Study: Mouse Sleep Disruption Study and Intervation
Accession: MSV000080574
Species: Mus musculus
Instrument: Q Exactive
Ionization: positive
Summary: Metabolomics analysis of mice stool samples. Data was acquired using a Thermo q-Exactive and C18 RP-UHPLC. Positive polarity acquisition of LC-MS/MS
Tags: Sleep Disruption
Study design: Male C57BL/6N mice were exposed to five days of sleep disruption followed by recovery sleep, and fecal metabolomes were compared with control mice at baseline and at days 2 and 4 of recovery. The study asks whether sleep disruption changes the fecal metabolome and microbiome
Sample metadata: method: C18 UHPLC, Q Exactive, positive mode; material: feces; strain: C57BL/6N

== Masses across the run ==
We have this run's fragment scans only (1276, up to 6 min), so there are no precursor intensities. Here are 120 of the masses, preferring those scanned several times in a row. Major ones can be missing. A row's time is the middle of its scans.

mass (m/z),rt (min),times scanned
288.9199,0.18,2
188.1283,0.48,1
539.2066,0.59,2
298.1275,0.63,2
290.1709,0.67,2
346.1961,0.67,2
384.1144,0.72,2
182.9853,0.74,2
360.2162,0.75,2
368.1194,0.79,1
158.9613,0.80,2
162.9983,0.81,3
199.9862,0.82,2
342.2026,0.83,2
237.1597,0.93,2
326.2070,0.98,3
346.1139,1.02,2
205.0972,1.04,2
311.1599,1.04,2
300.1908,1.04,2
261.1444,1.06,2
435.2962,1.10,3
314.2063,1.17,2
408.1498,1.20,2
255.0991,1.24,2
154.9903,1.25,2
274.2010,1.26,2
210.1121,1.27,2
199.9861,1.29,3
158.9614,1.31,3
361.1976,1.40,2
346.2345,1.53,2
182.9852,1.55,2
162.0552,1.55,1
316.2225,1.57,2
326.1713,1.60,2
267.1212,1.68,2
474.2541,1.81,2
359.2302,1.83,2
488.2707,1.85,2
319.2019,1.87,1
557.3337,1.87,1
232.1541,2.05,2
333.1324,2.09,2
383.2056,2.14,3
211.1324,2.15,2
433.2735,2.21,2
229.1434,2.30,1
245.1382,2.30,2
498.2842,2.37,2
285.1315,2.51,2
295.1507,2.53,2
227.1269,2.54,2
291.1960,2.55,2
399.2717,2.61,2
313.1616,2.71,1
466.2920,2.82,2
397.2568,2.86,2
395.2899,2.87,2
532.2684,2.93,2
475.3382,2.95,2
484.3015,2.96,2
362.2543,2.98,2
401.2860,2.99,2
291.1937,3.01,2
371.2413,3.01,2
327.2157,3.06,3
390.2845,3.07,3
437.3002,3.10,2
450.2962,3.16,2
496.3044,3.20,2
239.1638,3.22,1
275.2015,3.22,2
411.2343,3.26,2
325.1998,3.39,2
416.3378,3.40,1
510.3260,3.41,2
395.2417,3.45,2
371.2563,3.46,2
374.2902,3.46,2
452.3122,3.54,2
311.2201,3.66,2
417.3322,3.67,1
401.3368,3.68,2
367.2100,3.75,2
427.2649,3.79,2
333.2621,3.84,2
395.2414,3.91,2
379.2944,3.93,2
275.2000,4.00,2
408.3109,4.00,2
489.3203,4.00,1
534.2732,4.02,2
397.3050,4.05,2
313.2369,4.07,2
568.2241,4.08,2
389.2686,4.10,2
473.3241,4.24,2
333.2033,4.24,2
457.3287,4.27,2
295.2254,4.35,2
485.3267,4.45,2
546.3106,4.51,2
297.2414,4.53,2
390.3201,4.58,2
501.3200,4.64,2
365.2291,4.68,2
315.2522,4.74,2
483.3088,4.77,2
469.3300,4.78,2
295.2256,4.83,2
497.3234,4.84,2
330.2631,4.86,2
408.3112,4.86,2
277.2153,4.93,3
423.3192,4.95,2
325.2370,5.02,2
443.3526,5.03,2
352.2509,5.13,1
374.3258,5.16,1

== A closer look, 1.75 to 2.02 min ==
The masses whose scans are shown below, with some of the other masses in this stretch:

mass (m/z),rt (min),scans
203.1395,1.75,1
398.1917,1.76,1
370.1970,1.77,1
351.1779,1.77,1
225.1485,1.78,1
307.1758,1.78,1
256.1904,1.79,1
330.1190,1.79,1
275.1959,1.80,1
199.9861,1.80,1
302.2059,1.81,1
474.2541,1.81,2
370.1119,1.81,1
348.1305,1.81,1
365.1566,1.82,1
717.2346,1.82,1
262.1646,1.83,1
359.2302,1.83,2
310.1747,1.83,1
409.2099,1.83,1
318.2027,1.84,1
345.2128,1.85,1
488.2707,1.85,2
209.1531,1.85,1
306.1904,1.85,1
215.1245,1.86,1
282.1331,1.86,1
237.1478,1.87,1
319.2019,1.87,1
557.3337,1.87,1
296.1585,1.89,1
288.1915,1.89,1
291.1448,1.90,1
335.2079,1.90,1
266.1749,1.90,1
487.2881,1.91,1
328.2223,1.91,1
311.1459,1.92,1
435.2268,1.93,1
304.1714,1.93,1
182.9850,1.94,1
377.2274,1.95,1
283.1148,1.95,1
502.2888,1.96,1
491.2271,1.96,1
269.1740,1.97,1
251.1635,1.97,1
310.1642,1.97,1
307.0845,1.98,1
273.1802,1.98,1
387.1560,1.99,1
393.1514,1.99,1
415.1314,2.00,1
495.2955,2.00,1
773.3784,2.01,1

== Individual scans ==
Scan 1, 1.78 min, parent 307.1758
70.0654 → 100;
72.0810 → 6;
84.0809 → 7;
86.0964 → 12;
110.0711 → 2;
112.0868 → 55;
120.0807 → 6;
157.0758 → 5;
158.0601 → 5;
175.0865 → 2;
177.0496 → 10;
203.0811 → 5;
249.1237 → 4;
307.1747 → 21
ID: By mass alone: 120.0807 C8H10N+, 86.0964 C5H12N+, 84.0809 C5H10N+, 72.0810 C4H10N+, 70.0654 C4H8N+. Commonly read as 70.0654 (proline immonium), though other structures fit. Formula candidates: C15H23N4O3+ 0.16. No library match.

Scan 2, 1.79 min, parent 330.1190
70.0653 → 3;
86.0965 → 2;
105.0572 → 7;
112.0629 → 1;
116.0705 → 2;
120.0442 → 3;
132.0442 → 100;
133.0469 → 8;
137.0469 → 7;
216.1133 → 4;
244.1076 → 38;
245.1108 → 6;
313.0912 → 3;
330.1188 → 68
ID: Formula candidates: C11H22N3NaO5P+ 0.24. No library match.

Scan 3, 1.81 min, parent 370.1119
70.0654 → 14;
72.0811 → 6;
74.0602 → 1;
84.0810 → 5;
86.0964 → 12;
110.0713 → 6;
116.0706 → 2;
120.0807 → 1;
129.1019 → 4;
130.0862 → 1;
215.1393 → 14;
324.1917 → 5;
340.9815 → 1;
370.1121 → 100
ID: By mass alone: 120.0807 C8H10N+, 116.0706 C5H10NO2+, 86.0964 C5H12N+, 84.0810 C5H10N+, 74.0602 C3H8NO+, 72.0811 C4H10N+, 70.0654 C4H8N+. Commonly read as 86.0964 (leucine or isoleucine immonium), 84.0810 (lysine or pipecolate immonium), 70.0654 (proline immonium), though other structures fit. No confident formula. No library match.

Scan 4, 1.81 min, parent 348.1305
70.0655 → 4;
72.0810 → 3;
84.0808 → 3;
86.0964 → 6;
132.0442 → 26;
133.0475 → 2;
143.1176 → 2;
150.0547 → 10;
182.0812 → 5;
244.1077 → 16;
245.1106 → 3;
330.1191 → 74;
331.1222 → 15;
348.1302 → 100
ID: Neutral losses: H2O to 330.1191. By mass alone: 86.0964 C5H12N+, 70.0655 C4H8N+. No confident formula. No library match.

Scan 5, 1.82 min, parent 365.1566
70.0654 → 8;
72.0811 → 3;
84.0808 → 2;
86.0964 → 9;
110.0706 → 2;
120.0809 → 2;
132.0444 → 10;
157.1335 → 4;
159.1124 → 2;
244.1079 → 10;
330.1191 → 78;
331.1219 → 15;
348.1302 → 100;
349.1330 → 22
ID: Tentative composition C15H21N6O5+. (p = 0.71).
Assigned peaks: 348.1302 = C15H18N5O5+ loss of NH3; 330.1191 = C15H16N5O4+ loss of H2O + NH3; 244.1079 = C13H14N3O2+; 157.1335 = C8H17N2O+; 132.0444 = C8H6NO+; 86.0964 = C5H12N+; 70.0654 = C4H8N+

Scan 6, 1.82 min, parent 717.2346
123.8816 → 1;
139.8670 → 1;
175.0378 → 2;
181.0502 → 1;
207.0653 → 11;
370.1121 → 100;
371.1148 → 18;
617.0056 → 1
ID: Formula candidates: C33H42NaO16+ 0.18; C35H41O16+ 0.17. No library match.

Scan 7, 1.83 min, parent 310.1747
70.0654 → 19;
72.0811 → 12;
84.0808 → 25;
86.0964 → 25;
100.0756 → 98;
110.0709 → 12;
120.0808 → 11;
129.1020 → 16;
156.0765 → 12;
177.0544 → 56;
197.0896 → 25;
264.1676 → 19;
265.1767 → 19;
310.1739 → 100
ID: Tentative composition C13H25N3NaO4+. (p = 0.59).
Assigned peaks: 310.1739 = precursor; 264.1676 = C12H23N3NaO2+ loss of CH2O2; 197.0896 = C7H14N2NaO3+; 156.0765 = C6H10N3O2+; 129.1020 = C6H13N2O+; 120.0808 = C8H10N+; 110.0709 = C5H8N3+; 100.0756 = C5H10NO+; 86.0964 = C5H12N+; 84.0808 = C5H10N+; 72.0811 = C4H10N+; 70.0654 = C4H8N+

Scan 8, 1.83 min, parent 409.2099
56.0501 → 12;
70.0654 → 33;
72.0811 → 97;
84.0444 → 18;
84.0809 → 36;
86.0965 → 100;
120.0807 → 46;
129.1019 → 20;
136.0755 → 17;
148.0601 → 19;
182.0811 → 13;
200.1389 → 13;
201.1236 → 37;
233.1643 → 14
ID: Ion C19H29N4O6+, likely [M+H]+ of C19H28N4O6; structure open. (p = 0.91). Likely class: Polypeptides. A better scan would help confirm this.
Assigned peaks: 233.1643 = C14H21N2O+; 201.1236 = C9H17N2O3+; 200.1389 = C9H18N3O2+; 182.0811 = C9H12NO3+; 148.0601 = C5H10NO4+; 136.0755 = C8H10NO+; 129.1019 = C6H13N2O+; 120.0807 = C8H10N+; 86.0965 = C5H12N+; 84.0809 = C5H10N+; 84.0444 = C4H6NO+; 72.0811 = C4H10N+; 70.0654 = C4H8N+; 56.0501 = C3H6N+
Ranked candidates for C19H28N4O6 [M+H]+: 0.09 Asn-Tyr-Ile, CCC(C)C(NC(=O)C(Cc1ccc(O)cc1)NC(=O)C(N)CC(N)=O)C(=O)O; 0.06 Asn-Tyr-Leu, CC(C)CC(NC(=O)C(Cc1ccc(O)cc1)NC(=O)C(N)CC(N)=O)C(=O)O; 0.85 other

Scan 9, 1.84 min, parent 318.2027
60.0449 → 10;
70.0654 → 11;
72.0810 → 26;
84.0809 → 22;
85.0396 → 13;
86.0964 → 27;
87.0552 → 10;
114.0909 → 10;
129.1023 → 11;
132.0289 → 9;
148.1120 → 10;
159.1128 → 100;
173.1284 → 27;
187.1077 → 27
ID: Ion C14H28N3O5+, likely [M+H]+ of C14H27N3O5; structure open. (p = 0.96). Likely class: Carboxylic acids and derivatives.
Assigned peaks: 187.1077 = C8H15N2O3+; 173.1284 = C8H17N2O2+; 159.1128 = C7H15N2O2+; 148.1120 = C10H14N+; 132.0289 = C4H6NO4+; 129.1023 = C6H13N2O+; 114.0909 = C6H12NO+; 87.0552 = C3H7N2O+; 86.0964 = C5H12N+; 85.0396 = C3H5N2O+; 84.0809 = C5H10N+; 72.0810 = C4H10N+; 70.0654 = C4H8N+; 60.0449 = C2H6NO+
Ranked candidates for C14H27N3O5 [M+H]+: 0.20 Ser-Val-Ile, CCC(C)C(NC(=O)C(NC(=O)C(N)CO)C(C)C)C(=O)O; 0.15 Ser-Val-Leu, CC(C)CC(NC(=O)C(NC(=O)C(N)CO)C(C)C)C(=O)O; 0.07 Ser-Leu-Val, CC(C)CC(NC(=O)C(N)CO)C(=O)NC(C(=O)O)C(C)C; 0.58 other

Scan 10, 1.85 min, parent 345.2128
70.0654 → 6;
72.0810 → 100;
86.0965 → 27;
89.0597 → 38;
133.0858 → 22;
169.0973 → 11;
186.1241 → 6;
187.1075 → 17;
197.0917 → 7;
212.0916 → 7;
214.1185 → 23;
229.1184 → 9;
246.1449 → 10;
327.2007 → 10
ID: Ion C15H29N4O5+, likely [M+H]+ of C15H28N4O5; structure open. (p = 0.93).
Assigned peaks: 327.2007 = C15H27N4O4+ loss of H2O; 246.1449 = C10H20N3O4+ loss of C5H9NO; 229.1184 = C10H17N2O4+; 214.1185 = C9H16N3O3+; 212.0916 = C10H14NO4+; 197.0917 = C9H13N2O3+; 187.1075 = C8H15N2O3+; 186.1241 = C8H16N3O2+; 169.0973 = C8H13N2O2+; 133.0858 = C6H13O3+; 89.0597 = C4H9O2+; 86.0965 = C5H12N+; 72.0810 = C4H10N+; 70.0654 = C4H8N+
Ranked candidates for C15H28N4O5 [M+H]+: 0.19 Val-Asn-Ile, CCC(C)C(NC(=O)C(CC(N)=O)NC(=O)C(N)C(C)C)C(=O)O; 0.05 Val-Asn-Leu, CC(C)CC(NC(=O)C(CC(N)=O)NC(=O)C(N)C(C)C)C(=O)O; 0.76 other

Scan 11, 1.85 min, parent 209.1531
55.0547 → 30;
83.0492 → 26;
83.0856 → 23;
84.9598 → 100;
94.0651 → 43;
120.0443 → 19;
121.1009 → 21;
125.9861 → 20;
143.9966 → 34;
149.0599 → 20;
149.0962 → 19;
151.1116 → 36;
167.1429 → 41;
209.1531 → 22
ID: Tentative composition C13H21O2+. Some main peaks are unassigned, so the spectrum may be mixed.

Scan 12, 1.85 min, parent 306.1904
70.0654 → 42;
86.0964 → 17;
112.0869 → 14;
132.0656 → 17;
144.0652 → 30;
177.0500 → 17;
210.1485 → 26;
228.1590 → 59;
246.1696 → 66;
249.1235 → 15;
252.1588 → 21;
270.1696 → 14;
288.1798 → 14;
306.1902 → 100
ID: Ion C14H28NO6+, likely [M+H]+ of C14H27NO6; structure open. (p = 0.86).
Assigned peaks: 306.1902 = precursor; 288.1798 = C14H26NO5+ loss of H2O; 270.1696 = C14H24NO4+ loss of 2 H2O; 252.1588 = C14H22NO3+ loss of 3 H2O; 246.1696 = C12H24NO4+ loss of C2H4O2; 228.1590 = C12H22NO3+ loss of C2H6O3; 210.1485 = C12H20NO2+; 144.0652 = C6H10NO3+; 132.0656 = C5H10NO3+; 86.0964 = C5H12N+; 70.0654 = C4H8N+

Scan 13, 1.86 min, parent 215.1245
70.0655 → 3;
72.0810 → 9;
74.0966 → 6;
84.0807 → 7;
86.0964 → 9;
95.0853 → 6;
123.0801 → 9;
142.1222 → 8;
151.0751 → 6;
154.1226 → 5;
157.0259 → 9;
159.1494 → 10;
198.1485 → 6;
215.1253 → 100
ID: No confident formula. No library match.

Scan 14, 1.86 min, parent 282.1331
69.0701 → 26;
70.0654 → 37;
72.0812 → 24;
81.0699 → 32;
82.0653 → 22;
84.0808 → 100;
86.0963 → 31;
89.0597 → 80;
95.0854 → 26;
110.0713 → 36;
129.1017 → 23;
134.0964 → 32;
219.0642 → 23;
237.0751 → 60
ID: Neutral losses: C2H7N to 237.0751. Formula candidates: C14H20NO5+ 0.54. Under C14H20NO5+: assigned product ions: 237.0751 C12H13O5+, 219.0642 C12H11O4+, 134.0964 C9H12N+, 95.0854 C7H11+, 89.0597 C4H9O2+, 86.0963 C5H12N+, 84.0808 C5H10N+, 82.0653 C5H8N+, 81.0699 C6H9+, 72.0812 C4H10N+, 70.0654 C4H8N+, 69.0701 C5H9+. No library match.

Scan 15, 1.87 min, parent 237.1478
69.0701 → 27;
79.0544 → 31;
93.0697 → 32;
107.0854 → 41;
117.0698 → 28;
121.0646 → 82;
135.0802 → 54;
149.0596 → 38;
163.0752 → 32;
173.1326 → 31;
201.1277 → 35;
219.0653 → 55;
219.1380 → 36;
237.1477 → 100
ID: Neutral losses: H2O to 219.1380, 2 H2O to 201.1277, CH2O2 + H2O to 173.1326. By mass alone: 173.1326 C13H17+, 117.0698 C9H9+, 107.0854 C8H11+, 93.0697 C7H9+, 79.0544 C6H7+, 69.0701 C5H9+. No confident formula. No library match.

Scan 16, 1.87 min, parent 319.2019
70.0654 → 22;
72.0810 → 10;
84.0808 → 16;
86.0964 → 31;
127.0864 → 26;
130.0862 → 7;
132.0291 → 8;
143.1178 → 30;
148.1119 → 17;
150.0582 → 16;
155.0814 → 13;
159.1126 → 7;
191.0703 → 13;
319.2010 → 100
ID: By mass alone: 148.1119 C10H14N+, 86.0964 C5H12N+, 84.0808 C5H10N+, 72.0810 C4H10N+, 70.0654 C4H8N+. Commonly read as 86.0964 (leucine or isoleucine immonium), 84.0808 (lysine or pipecolate immonium), 70.0654 (proline immonium), though other structures fit. Formula candidates: C18H27N2O3+ 0.18. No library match.

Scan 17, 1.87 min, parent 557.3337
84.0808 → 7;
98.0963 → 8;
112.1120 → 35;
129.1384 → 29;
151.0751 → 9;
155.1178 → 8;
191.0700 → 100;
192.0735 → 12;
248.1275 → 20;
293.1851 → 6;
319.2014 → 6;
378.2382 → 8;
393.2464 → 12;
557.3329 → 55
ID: Tentative composition C30H45N4O6+. (p = 0.56).
Assigned peaks: 557.3329 = precursor; 393.2464 = C20H33N4O4+; 378.2382 = C20H32N3O4+; 319.2014 = C18H27N2O3+; 293.1851 = C16H25N2O3+; 248.1275 = C14H18NO3+; 191.0700 = C11H11O3+; 155.1178 = C8H15N2O+; 151.0751 = C9H11O2+; 129.1384 = C7H17N2+; 112.1120 = C7H14N+; 98.0963 = C6H12N+; 84.0808 = C5H10N+

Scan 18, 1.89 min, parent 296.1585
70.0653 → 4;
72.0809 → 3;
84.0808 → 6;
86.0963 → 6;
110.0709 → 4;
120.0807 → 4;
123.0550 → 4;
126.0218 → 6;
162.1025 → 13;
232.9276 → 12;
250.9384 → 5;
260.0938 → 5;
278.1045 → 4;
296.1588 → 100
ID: Tentative composition C14H22N3O4+. A better scan would help confirm this. (p = 0.90).
Assigned peaks: 296.1588 = precursor; 162.1025 = C9H12N3+; 123.0550 = C6H7N2O+; 120.0807 = C8H10N+; 110.0709 = C5H8N3+; 86.0963 = C5H12N+; 84.0808 = C5H10N+; 72.0809 = C4H10N+; 70.0653 = C4H8N+
Ranked candidates for C14H18N2O4 [M+NH4]+: 0.12 tyrosyl-proline, NC(Cc1ccc(O)cc1)C(=O)N1CCCC1C(=O)O; 0.04 prolyltyrosine, O=C(O)C(Cc1ccc(O)cc1)NC(=O)C1CCCN1; 0.84 other

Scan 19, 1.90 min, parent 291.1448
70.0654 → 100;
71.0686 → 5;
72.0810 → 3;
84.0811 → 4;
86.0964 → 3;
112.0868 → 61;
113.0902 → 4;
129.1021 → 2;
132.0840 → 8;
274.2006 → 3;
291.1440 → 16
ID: Formula candidates: C14H19N4O3+ 0.68. If right, neutral C14H18N4O3, [M+H]+. Under C14H19N4O3+: fragments: 112.0868 C5H10N3+, 84.0811 C5H10N+, 70.0654 C4H8N+. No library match.

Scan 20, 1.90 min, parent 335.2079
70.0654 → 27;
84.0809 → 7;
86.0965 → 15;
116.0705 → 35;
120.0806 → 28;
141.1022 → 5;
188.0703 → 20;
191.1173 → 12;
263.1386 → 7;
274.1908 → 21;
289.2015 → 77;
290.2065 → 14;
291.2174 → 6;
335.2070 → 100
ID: Neutral losses: CH2O2 to 289.2015. By mass alone: 120.0806 C8H10N+, 116.0705 C5H10NO2+, 86.0965 C5H12N+, 84.0809 C5H10N+, 70.0654 C4H8N+. Commonly read as 120.0806 (phenylalanine immonium), 86.0965 (leucine or isoleucine immonium), 70.0654 (proline immonium), though other structures fit. Formula candidates: C17H27N4O3+ 0.34. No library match.

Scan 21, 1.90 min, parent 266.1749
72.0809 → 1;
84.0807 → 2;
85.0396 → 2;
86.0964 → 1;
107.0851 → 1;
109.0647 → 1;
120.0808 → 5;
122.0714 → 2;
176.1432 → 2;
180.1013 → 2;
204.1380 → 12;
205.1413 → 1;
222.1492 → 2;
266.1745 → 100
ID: The ion is C15H24NO3+. (p = 0.98).
Assigned peaks: 266.1745 = precursor; 222.1492 = C13H20NO2+ loss of C2H4O; 204.1380 = C13H18NO+ loss of C2H6O2; 180.1013 = C10H14NO2+ loss of C5H10O; 176.1432 = C12H18N+ loss of C3H6O3; 120.0808 = C8H10N+; 109.0647 = C7H9O+; 107.0851 = C8H11+; 86.0964 = C5H12N+; 84.0807 = C5H10N+; 72.0809 = C4H10N+

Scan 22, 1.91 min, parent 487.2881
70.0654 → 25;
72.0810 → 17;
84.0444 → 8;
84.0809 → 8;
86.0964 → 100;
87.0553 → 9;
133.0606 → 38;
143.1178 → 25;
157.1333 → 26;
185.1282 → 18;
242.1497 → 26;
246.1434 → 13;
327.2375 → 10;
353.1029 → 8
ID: Ion C21H39N6O7+, likely [M+H]+ of C21H38N6O7; structure open. (p = 0.76).
Assigned peaks: 242.1497 = C11H20N3O3+; 185.1282 = C9H17N2O2+; 157.1333 = C8H17N2O+; 143.1178 = C7H15N2O+; 133.0606 = C4H9N2O3+; 87.0553 = C3H7N2O+; 86.0964 = C5H12N+; 84.0809 = C5H10N+; 84.0444 = C4H6NO+; 72.0810 = C4H10N+; 70.0654 = C4H8N+

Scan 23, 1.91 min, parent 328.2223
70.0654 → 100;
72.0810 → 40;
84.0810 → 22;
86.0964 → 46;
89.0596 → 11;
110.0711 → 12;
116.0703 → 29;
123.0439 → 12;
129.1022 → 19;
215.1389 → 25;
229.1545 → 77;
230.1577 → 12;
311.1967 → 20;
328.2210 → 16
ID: Ion C16H30N3O4+, likely [M+H]+ of C16H29N3O4; structure open. (p = 0.71).
Assigned peaks: 328.2210 = precursor; 311.1967 = C16H27N2O4+ loss of NH3; 229.1545 = C11H21N2O3+ loss of C5H9NO; 215.1389 = C10H19N2O3+; 129.1022 = C6H13N2O+; 123.0439 = C7H7O2+; 116.0703 = C5H10NO2+; 110.0711 = C5H8N3+; 86.0964 = C5H12N+; 84.0810 = C5H10N+; 72.0810 = C4H10N+; 70.0654 = C4H8N+

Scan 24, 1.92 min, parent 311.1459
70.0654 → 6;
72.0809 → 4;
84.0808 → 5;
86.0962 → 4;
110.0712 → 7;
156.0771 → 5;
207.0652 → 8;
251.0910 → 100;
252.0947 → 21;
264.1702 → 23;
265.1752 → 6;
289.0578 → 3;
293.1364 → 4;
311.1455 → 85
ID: The ion is C14H24NaO6+. This ion alone may not settle the call. (p = 0.94).
Assigned peaks: 311.1455 = precursor; 293.1364 = C14H22NaO5+ loss of H2O; 251.0910 = C11H16NaO5+ loss of C3H8O

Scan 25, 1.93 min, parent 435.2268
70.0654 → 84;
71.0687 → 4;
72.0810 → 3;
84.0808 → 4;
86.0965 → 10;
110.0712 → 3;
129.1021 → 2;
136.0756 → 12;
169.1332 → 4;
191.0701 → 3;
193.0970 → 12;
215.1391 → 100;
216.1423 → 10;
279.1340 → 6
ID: Ion C21H31N4O6+, likely [M+H]+ of C21H30N4O6; structure open. (p = 0.99). Likely class: Polypeptides.
Assigned peaks: 279.1340 = C14H19N2O4+; 215.1391 = C10H19N2O3+; 193.0970 = C10H13N2O2+; 169.1332 = C9H17N2O+; 136.0756 = C8H10NO+; 86.0965 = C5H12N+; 84.0808 = C5H10N+; 70.0654 = C4H8N+
Ranked candidates for C21H30N4O6 [M+H]+: 0.21 CC(C)C(NC(=O)C1CCCN1C(=O)C(Cc1ccc(O)cc1)NC(=O)CN)C(=O)O (in silico); 0.79 other

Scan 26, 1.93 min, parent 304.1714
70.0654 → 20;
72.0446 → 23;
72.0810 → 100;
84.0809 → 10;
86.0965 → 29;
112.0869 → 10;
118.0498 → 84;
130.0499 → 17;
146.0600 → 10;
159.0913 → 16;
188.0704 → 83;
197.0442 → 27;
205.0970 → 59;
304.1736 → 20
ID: By mass alone: 130.0499 C5H8NO3+, 118.0498 C4H8NO3+, 86.0965 C5H12N+, 84.0809 C5H10N+, 72.0810 C4H10N+, 72.0446 C3H6NO+, 70.0654 C4H8N+. Commonly read as 86.0965 (leucine or isoleucine immonium), 70.0654 (proline immonium), though other structures fit. No confident formula. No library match.

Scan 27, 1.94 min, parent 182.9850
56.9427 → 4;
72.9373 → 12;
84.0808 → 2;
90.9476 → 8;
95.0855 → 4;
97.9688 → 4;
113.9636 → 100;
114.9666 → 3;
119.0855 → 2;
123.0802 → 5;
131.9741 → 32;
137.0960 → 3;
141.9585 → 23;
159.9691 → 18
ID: Reads as inorganic or metal-containing ion. (p = 0.80)

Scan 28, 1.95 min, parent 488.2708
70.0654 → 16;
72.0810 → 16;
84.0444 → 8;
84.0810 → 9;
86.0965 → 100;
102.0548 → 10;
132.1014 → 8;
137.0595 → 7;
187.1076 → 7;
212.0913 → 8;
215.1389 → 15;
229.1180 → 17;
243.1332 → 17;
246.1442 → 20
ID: Ion C21H38N5O8+, likely [M+H]+ of C21H37N5O8; structure open. (p = 0.93).
Assigned peaks: 246.1442 = C10H20N3O4+; 243.1332 = C11H19N2O4+; 229.1180 = C10H17N2O4+; 215.1389 = C10H19N2O3+; 187.1076 = C8H15N2O3+; 137.0595 = C8H9O2+; 132.1014 = C6H14NO2+; 102.0548 = C4H8NO2+; 86.0965 = C5H12N+; 84.0810 = C5H10N+; 84.0444 = C4H6NO+; 72.0810 = C4H10N+; 70.0654 = C4H8N+

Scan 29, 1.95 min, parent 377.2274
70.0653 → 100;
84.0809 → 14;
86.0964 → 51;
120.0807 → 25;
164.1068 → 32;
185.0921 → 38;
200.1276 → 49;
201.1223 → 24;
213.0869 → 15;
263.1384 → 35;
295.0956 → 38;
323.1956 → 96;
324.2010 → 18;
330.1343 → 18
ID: Ion C17H33N2O7+, likely [M+H]+ of C17H32N2O7; structure open. (p = 0.82).
Assigned peaks: 323.1956 = C17H27N2O4+ loss of 3 H2O; 263.1384 = C14H19N2O3+; 201.1223 = C9H17N2O3+; 200.1276 = C10H18NO3+; 185.0921 = C8H13N2O3+; 164.1068 = C10H14NO+; 120.0807 = C8H10N+; 86.0964 = C5H12N+; 84.0809 = C5H10N+; 70.0653 = C4H8N+

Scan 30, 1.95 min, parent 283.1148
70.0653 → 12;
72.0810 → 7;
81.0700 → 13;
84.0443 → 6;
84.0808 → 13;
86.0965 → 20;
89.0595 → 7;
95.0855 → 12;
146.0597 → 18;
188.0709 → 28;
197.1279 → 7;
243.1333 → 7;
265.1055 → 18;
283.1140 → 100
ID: Neutral losses: H2O to 265.1055. By mass alone: 95.0855 C7H11+, 89.0595 C4H9O2+, 86.0965 C5H12N+, 84.0808 C5H10N+, 84.0443 C4H6NO+, 81.0700 C6H9+, 72.0810 C4H10N+, 70.0653 C4H8N+. Commonly read as 89.0595 (polyethylene glycol unit), 86.0965 (leucine or isoleucine immonium), 84.0808 (lysine or pipecolate immonium), though other structures fit. No confident formula. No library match.

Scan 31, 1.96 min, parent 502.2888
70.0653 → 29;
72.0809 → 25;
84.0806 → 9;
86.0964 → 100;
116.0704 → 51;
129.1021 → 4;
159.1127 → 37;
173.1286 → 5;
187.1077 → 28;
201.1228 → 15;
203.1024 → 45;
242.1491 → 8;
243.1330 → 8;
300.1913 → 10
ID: Ion C22H40N5O8+, likely [M+H]+ of C22H39N5O8; structure open. A better scan would help confirm this. (p = 0.92).
Assigned peaks: 300.1913 = C14H26N3O4+; 243.1330 = C11H19N2O4+; 242.1491 = C11H20N3O3+; 203.1024 = C8H15N2O4+; 201.1228 = C9H17N2O3+; 187.1077 = C8H15N2O3+; 173.1286 = C8H17N2O2+; 159.1127 = C7H15N2O2+; 129.1021 = C6H13N2O+; 116.0704 = C5H10NO2+; 86.0964 = C5H12N+; 84.0806 = C5H10N+; 72.0809 = C4H10N+; 70.0653 = C4H8N+

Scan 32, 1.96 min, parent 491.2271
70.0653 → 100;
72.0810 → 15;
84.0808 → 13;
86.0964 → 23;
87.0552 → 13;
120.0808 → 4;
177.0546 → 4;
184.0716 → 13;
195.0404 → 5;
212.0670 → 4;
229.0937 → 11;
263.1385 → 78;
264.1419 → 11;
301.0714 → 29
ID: Ion C22H31N6O7+, likely [M+H]+ of C22H30N6O7; structure open. (p = 0.91). Likely class: Polypeptides.
Assigned peaks: 301.0714 = C16H13O6+; 263.1385 = C14H19N2O3+; 229.0937 = C8H13N4O4+; 212.0670 = C8H10N3O4+; 184.0716 = C7H10N3O3+; 87.0552 = C3H7N2O+; 86.0964 = C5H12N+; 84.0808 = C5H10N+; 72.0810 = C4H10N+; 70.0653 = C4H8N+
Ranked candidates for C22H30N6O7 [M+H]+: 0.21 NC(=O)CC(N)C(=O)NC(CC(N)=O)C(=O)N1CCCC1C(=O)NC(Cc1ccccc1)C(=O)O (in silico); 0.79 other

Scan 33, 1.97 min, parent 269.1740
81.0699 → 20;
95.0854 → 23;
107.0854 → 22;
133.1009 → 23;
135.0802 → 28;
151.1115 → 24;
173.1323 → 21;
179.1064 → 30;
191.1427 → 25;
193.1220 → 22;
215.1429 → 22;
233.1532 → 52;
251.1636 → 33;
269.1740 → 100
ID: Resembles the [M+H-H2O]+ spectrum of alprostadil (CCCCCC(O)C=CC1C(O)CC(=O)C1CCCCCCC(=O)O, m/z 337.2373); the precursor differs by -C5H8. Ion formula C15H25O4+. Treat the relationship as a lead only.
Assigned peaks: 269.1740 = precursor; 251.1636 = C15H23O3+ loss of H2O; 233.1532 = C15H21O2+ loss of 2 H2O; 215.1429 = C15H19O+ loss of 3 H2O; 193.1220 = C12H17O2+ loss of C3H8O2; 191.1427 = C13H19O+ loss of C2H6O3; 173.1323 = C13H17+; 135.0802 = C9H11O+; 133.1009 = C10H13+; 107.0854 = C8H11+; 95.0854 = C7H11+; 81.0699 = C6H9+

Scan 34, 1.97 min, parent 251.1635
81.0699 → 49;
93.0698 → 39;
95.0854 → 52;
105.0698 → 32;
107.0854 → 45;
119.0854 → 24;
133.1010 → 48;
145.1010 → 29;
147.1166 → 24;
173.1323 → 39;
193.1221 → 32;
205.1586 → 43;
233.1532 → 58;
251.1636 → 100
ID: Ion C15H23O3+, likely [M+H]+ of C15H22O3; structure open. (p = 0.85).
Assigned peaks: 251.1636 = precursor; 233.1532 = C15H21O2+ loss of H2O; 205.1586 = C14H21O+ loss of CH2O2; 193.1221 = C12H17O2+ loss of C3H6O; 173.1323 = C13H17+ loss of C2H6O3; 147.1166 = C11H15+; 145.1010 = C11H13+; 133.1010 = C10H13+; 119.0854 = C9H11+; 107.0854 = C8H11+; 105.0698 = C8H9+; 95.0854 = C7H11+; 93.0698 = C7H9+; 81.0699 = C6H9+

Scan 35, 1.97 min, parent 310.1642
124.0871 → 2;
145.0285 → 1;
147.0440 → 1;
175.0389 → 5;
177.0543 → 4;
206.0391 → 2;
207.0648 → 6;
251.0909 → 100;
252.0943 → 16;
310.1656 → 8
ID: Sinapine, C16H24NO5, [M]+, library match (level 2). SMILES COc1cc(C=CC(=O)OCC[N+](C)(C)C)cc(OC)c1O.
Assigned peaks: 310.1656 = precursor; 251.0909 = C13H15O5+ (piece *CCOC(=O)C=Cc1cc(OC)c(O)c(OC)c1); 207.0648 = C11H11O4+ (piece *C(=O)C=Cc1cc(OC)c(O)c(OC)c1); 147.0440 = C9H7O2+ coumaroyl acylium

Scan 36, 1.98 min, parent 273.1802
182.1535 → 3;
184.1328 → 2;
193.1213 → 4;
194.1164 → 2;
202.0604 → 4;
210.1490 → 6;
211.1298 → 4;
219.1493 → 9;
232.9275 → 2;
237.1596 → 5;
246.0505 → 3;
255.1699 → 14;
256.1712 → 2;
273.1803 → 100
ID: Ion C13H25N2O4+, likely [M+H]+ of C13H24N2O4; structure open. (p = 0.86).
Assigned peaks: 273.1803 = precursor; 255.1699 = C13H23N2O3+ loss of H2O; 237.1596 = C13H21N2O2+ loss of 2 H2O; 219.1493 = C13H19N2O+ loss of 3 H2O; 210.1490 = C12H20NO2+ loss of CH5NO2; 194.1164 = C11H16NO2+; 193.1213 = C12H17O2+; 184.1328 = C10H18NO2+ loss of C3H7NO2; 182.1535 = C11H20NO+ loss of C2H5NO3

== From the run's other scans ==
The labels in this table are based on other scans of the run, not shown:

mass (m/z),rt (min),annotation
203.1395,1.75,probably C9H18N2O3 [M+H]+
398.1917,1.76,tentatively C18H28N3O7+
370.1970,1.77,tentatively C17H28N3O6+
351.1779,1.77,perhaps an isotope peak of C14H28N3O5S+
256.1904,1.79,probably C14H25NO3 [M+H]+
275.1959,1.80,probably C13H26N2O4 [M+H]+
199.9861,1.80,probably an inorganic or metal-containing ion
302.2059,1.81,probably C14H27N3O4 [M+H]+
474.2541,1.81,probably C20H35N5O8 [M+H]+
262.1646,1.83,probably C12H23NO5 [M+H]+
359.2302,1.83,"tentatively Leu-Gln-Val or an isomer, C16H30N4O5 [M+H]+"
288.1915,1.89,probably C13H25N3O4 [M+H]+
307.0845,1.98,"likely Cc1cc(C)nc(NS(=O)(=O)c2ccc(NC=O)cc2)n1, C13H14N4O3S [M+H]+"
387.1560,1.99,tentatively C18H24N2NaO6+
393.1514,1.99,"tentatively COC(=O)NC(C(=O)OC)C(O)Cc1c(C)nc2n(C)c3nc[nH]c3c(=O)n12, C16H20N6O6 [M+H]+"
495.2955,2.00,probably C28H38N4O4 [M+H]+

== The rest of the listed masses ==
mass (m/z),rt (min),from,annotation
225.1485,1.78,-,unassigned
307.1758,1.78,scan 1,unassigned
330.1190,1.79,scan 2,unassigned
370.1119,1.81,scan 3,unassigned
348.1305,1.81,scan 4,unassigned
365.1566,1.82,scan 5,tentatively C15H21N6O5+
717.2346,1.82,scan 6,unassigned
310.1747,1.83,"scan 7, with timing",probably [M+Na]+ of the molecule that gives 288.1915 (C13H25N3O4)
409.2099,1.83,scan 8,probably C19H28N4O6 [M+H]+
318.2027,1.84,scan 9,probably C14H27N3O5 [M+H]+
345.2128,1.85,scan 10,probably C15H28N4O5 [M+H]+
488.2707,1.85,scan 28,probably C21H37N5O8 [M+H]+
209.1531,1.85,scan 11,tentatively C13H21O2+ (the spectrum may be mixed)
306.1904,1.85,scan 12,probably C14H27NO6 [M+H]+
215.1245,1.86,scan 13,unassigned
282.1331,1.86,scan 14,unassigned
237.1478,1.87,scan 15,unassigned
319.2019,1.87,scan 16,unassigned
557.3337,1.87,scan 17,tentatively C30H45N4O6+
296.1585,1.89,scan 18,tentatively C14H22N3O4+
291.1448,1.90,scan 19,unassigned
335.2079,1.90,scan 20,unassigned
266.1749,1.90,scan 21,C15H24NO3+
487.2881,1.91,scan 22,probably C21H38N6O7 [M+H]+
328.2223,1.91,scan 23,probably C16H29N3O4 [M+H]+
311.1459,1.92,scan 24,probably C14H24NaO6+
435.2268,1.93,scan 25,probably C21H30N4O6 [M+H]+
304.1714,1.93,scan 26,unassigned
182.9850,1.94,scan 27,probably an inorganic or metal-containing ion
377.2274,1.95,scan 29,probably C17H32N2O7 [M+H]+
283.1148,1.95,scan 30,unassigned
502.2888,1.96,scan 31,probably C22H39N5O8 [M+H]+
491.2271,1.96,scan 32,probably C22H30N6O7 [M+H]+
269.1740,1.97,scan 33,C15H25O4+
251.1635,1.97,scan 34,probably C15H22O3 [M+H]+
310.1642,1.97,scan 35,"putatively Sinapine, C16H24NO5 [M]+"
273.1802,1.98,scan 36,probably C13H24N2O4 [M+H]+
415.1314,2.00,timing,probably [M+Na]+ of the molecule that gives 393.1514 (C16H20N6O6)
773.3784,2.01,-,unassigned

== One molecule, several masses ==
- At 1.89 min, 2 masses probably come from one molecule, C13H25N3O4: 288.1915 [M+H]+ and 310.1747 [M+Na]+.
- At 1.99 min, 2 masses probably come from one molecule, tentatively COC(=O)NC(C(=O)OC)C(O)Cc1c(C)nc2n(C)c3nc[nH]c3c(=O)n12 (C16H20N6O6): 393.1514 [M+H]+ and 415.1314 [M+Na]+.